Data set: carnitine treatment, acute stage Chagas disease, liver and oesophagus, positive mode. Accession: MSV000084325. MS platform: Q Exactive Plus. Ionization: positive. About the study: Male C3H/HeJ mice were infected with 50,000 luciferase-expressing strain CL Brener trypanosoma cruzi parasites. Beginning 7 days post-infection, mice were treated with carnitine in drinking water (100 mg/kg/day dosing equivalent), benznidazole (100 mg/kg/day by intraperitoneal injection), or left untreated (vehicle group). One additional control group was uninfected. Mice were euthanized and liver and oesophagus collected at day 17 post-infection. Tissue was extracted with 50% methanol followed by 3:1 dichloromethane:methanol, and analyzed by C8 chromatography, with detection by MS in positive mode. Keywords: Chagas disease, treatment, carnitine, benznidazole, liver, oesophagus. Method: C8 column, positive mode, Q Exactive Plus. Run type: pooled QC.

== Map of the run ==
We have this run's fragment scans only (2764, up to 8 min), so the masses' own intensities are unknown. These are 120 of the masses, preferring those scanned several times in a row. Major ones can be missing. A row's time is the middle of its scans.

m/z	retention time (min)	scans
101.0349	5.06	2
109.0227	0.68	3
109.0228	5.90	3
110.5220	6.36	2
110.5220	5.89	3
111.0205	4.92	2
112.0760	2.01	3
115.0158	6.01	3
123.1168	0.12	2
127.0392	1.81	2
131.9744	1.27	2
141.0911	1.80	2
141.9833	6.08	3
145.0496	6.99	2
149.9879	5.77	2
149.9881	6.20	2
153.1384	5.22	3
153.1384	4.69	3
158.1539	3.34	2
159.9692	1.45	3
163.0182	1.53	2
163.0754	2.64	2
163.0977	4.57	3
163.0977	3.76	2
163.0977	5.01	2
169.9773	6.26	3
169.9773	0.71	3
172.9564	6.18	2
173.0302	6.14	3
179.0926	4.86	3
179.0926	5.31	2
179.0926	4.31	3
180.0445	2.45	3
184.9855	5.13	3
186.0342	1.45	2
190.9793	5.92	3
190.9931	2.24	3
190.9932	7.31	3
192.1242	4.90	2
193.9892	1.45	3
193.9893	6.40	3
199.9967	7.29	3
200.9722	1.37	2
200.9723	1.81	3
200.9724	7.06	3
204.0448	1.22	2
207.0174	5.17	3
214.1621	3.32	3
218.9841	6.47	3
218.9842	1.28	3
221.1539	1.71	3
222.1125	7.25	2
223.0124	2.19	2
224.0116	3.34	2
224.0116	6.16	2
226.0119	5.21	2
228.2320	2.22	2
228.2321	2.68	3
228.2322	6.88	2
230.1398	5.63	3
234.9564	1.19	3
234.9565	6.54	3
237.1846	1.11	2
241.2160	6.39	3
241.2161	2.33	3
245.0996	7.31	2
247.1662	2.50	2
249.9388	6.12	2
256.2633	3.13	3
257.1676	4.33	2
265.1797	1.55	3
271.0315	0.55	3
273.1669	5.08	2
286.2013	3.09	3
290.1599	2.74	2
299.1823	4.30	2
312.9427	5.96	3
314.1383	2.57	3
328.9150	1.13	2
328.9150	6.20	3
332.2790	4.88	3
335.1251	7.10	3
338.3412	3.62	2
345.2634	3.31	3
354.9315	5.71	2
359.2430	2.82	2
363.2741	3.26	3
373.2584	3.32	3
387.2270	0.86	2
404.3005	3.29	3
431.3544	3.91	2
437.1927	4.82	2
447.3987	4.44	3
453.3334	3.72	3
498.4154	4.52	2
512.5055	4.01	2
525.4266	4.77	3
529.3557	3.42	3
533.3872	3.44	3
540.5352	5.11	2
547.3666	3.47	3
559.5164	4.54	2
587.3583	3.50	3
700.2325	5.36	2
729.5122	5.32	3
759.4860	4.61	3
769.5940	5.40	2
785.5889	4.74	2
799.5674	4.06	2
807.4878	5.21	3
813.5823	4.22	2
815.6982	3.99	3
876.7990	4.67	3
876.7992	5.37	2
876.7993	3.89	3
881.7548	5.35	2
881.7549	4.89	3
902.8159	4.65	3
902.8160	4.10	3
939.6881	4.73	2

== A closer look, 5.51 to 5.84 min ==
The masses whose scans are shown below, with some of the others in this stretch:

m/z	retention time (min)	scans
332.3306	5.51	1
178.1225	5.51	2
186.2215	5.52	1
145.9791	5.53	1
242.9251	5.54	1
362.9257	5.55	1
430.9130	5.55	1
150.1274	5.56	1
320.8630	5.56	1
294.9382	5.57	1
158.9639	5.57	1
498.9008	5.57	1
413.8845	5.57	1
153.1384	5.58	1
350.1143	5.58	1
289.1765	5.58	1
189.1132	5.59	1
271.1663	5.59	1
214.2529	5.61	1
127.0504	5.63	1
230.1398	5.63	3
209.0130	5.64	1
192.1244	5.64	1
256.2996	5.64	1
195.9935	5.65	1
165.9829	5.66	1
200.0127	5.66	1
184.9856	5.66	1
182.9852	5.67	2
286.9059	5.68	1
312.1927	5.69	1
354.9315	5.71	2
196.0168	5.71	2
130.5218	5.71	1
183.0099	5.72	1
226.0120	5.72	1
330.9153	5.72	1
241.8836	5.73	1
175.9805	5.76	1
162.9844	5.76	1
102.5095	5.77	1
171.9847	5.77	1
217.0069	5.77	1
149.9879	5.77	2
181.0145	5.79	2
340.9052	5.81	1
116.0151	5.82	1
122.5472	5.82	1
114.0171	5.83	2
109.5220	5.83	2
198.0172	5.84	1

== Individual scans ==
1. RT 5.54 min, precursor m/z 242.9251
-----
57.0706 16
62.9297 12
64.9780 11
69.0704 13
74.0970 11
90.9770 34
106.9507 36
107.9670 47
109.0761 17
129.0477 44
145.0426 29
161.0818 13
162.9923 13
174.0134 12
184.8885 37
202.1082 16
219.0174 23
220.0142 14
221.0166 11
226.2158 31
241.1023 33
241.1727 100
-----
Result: No formula scored well. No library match.

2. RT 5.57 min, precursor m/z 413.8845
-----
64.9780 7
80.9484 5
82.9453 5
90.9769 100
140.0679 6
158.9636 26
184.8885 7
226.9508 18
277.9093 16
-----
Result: Likely inorganic or metal-containing ion. (p = 0.80)

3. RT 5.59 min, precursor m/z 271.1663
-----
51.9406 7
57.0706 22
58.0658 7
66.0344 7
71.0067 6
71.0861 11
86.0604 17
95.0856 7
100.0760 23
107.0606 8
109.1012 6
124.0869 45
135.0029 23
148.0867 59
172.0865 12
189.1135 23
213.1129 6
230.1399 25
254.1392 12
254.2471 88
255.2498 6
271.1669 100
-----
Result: Composition C14H19N6+; not identified further. Another ion of the same compound would help confirm this. (p = 0.95).
Fragment ions:
- m/z 57.0706 C4H9+
- m/z 58.0658 C3H8N+
- m/z 66.0344 C4H4N+
- m/z 71.0861 C5H11+
- m/z 95.0856 C7H11+ (loss of C7H8N6)
- m/z 107.0606 C6H7N2+ (loss of C8H12N4)
- m/z 109.1012 C8H13+ (loss of C6H6N6)
- m/z 124.0869 C6H10N3+ (loss of C8H9N3)
- m/z 148.0867 C8H10N3+ (loss of C6H9N3)
- m/z 172.0865 C10H10N3+ (loss of C4H9N3)
- m/z 189.1135 C10H13N4+ (loss of C4H6N2)
- m/z 213.1129 C12H13N4+ (loss of C2H6N2)
- m/z 230.1399 C12H16N5+ (loss of C2H3N)
- m/z 254.1392 C14H16N5+ (loss of NH3)
- m/z 271.1669 precursor

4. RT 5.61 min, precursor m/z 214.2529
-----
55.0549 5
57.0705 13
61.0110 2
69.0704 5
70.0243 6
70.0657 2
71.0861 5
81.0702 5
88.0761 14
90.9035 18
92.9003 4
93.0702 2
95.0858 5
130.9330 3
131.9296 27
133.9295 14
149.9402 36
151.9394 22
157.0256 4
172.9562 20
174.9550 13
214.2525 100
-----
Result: Ion formula probably C14H32N+.

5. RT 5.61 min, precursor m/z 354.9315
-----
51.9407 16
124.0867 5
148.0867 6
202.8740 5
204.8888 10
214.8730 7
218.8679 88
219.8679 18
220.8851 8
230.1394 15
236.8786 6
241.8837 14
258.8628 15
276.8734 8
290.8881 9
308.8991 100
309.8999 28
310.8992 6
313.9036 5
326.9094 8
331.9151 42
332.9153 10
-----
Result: Likely inorganic or metal-containing ion. (p = 0.80)

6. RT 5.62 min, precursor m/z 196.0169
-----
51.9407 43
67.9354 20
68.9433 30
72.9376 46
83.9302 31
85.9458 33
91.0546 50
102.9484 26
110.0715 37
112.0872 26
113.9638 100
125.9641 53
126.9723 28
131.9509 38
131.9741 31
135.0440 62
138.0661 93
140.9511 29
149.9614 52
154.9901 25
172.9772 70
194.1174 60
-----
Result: Likely inorganic or metal-containing ion. This scan alone may not settle the call. (p = 0.78)

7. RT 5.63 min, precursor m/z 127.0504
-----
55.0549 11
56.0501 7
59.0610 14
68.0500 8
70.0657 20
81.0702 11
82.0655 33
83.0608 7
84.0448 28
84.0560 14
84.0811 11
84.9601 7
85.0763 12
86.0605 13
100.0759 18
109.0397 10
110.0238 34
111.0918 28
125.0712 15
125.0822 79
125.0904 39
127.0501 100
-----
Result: Likely formula C5H6N2O2 ([M+H]+, ion C5H7N2O2+). Much of the strong signal is not assigned to this ion.

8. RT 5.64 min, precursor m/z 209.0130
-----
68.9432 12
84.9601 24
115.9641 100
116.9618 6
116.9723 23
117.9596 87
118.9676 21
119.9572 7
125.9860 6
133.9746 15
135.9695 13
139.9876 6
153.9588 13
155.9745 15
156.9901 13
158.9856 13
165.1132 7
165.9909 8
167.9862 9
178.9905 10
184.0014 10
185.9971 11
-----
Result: Likely inorganic or metal-containing ion. (p = 0.80)

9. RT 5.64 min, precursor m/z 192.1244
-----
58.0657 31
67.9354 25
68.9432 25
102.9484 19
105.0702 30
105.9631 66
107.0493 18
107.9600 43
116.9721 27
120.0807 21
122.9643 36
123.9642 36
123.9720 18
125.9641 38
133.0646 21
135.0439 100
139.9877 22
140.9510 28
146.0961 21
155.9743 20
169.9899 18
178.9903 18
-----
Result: Ion formula probably C9H14N5+. This scan alone may not settle the call. Much of the strong signal is not assigned to this ion.

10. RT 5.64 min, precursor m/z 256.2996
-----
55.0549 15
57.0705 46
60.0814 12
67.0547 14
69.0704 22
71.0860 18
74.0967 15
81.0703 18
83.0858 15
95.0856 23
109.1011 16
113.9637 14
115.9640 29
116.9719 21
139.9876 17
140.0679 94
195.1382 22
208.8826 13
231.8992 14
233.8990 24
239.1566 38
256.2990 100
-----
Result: Likely formula C17H34 ([M+NH4]+, ion C17H38N+).

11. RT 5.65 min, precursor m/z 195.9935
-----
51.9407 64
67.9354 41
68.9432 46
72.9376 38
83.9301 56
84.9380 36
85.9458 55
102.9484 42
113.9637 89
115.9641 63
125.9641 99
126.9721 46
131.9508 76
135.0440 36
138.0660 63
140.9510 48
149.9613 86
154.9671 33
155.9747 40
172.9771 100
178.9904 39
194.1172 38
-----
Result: Likely inorganic or metal-containing ion. (p = 0.80)

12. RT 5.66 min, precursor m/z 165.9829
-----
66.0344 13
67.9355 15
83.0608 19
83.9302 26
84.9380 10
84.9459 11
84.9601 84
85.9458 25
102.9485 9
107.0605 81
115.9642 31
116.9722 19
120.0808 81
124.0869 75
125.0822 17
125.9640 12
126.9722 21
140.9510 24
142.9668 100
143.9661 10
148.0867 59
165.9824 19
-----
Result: No formula scored well. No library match.

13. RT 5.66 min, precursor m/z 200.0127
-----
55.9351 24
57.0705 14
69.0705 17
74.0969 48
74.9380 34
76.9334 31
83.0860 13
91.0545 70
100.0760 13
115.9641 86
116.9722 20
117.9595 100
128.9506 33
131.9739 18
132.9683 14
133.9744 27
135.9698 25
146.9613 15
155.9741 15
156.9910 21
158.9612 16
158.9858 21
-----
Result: Likely inorganic or metal-containing ion. (p = 0.80)

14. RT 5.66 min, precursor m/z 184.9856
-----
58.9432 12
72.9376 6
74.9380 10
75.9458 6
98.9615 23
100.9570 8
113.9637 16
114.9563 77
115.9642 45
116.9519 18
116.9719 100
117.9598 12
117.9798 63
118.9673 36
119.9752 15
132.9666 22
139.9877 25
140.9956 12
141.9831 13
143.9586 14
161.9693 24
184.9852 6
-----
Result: Likely inorganic or metal-containing ion. (p = 0.80)

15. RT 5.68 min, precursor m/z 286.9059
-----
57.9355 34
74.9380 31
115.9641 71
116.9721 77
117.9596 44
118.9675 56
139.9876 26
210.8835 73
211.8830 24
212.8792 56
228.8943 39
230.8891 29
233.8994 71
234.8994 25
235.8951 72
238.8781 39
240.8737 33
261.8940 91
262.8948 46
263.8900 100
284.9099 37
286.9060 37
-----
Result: Likely inorganic or metal-containing ion. (p = 0.80)

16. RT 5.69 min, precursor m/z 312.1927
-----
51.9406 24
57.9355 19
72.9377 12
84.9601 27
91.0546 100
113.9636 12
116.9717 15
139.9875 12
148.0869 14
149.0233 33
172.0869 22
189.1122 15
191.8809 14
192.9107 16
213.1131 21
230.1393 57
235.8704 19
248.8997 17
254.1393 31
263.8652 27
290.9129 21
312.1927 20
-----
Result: By mass alone: 148.0869 C8H10N3+, 91.0546 C7H7+. Often a marker: 91.0546 (benzyl or tropylium); isomers are possible. No formula scored well. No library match.

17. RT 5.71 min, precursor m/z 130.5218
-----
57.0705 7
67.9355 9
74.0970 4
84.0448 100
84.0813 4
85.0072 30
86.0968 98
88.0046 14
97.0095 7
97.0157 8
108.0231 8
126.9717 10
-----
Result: No formula scored well. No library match.

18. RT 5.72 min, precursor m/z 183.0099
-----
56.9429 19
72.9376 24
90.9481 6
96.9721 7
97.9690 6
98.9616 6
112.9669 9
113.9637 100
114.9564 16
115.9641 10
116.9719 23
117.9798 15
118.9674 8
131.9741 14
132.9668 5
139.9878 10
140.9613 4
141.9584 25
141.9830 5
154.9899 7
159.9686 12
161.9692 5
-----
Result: Likely inorganic or metal-containing ion. (p = 0.80)

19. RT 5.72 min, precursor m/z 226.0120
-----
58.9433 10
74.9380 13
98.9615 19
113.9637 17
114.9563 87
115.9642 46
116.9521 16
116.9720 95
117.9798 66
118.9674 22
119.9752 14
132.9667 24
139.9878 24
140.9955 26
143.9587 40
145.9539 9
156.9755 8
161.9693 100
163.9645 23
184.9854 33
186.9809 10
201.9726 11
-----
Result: Likely inorganic or metal-containing ion. (p = 0.80)

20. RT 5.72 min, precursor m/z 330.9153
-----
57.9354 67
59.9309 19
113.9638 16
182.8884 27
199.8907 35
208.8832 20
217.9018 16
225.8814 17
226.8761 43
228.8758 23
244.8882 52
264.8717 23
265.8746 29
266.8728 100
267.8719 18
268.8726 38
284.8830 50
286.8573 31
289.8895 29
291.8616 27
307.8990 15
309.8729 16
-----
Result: Likely inorganic or metal-containing ion. (p = 0.80)

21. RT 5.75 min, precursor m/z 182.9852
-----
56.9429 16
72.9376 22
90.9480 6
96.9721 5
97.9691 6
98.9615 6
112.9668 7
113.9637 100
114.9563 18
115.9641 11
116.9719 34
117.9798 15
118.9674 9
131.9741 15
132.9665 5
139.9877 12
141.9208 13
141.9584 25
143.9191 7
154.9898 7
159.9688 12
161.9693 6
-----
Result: Likely inorganic or metal-containing ion. (p = 0.65)

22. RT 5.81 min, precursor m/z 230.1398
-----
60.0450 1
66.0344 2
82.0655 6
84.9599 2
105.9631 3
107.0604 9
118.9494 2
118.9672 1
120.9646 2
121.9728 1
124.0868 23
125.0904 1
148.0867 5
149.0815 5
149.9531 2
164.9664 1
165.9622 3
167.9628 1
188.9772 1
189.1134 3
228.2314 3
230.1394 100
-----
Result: Ion formula probably C12H16N5+. (p = 0.76).
Fragment ions:
- m/z 66.0344 C4H4N+ (loss of C8H12N4)
- m/z 82.0655 C5H8N+ (loss of C7H8N4)
- m/z 107.0604 C6H7N2+ (loss of C6H9N3)
- m/z 124.0868 C6H10N3+ (loss of C6H6N2)
- m/z 148.0867 C8H10N3+ (loss of C4H6N2)
- m/z 149.0815 C7H9N4+ (loss of C5H7N)
- m/z 189.1134 C10H13N4+ (loss of C2H3N)
- m/z 230.1394 precursor

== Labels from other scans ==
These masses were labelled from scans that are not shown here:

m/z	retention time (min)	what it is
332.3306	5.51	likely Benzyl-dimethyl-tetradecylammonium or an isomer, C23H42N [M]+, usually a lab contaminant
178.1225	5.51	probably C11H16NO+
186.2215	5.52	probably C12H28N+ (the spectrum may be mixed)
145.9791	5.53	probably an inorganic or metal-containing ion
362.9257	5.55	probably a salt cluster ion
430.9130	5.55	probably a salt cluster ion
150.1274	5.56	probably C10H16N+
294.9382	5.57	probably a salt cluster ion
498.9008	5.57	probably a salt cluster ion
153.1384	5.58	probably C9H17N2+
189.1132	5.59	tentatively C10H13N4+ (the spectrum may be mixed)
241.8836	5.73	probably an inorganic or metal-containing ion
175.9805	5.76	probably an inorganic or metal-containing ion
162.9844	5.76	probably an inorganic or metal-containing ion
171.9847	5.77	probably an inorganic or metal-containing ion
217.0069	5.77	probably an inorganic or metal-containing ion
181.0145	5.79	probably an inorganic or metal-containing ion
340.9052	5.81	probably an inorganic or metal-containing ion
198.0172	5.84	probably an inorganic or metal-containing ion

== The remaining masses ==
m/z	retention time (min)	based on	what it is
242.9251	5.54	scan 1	no label
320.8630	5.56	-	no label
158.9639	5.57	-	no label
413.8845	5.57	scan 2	probably an inorganic or metal-containing ion
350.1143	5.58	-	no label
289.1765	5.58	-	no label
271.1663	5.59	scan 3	probably C14H19N6+
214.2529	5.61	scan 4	tentatively C14H32N+
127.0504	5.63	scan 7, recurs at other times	probably C5H6N2O2 [M+H]+ (the spectrum may be mixed) (perhaps background, or a peak's tail)
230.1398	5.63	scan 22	tentatively C12H16N5+
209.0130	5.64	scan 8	probably an inorganic or metal-containing ion
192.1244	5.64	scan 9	tentatively C9H14N5+ (the spectrum may be mixed)
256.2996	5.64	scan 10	probably C17H34 [M+NH4]+
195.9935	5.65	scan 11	probably an inorganic or metal-containing ion
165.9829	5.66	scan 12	no label
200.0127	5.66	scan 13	probably an inorganic or metal-containing ion
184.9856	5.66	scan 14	probably an inorganic or metal-containing ion
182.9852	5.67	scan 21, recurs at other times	probably an inorganic or metal-containing ion (perhaps background, or a peak's tail)
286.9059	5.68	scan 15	probably an inorganic or metal-containing ion
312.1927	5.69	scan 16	no label
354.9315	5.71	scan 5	probably an inorganic or metal-containing ion
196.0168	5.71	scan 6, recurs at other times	probably an inorganic or metal-containing ion (perhaps background, or a peak's tail)
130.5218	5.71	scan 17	no label
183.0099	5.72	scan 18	probably an inorganic or metal-containing ion
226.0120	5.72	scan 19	probably an inorganic or metal-containing ion
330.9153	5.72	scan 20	probably an inorganic or metal-containing ion
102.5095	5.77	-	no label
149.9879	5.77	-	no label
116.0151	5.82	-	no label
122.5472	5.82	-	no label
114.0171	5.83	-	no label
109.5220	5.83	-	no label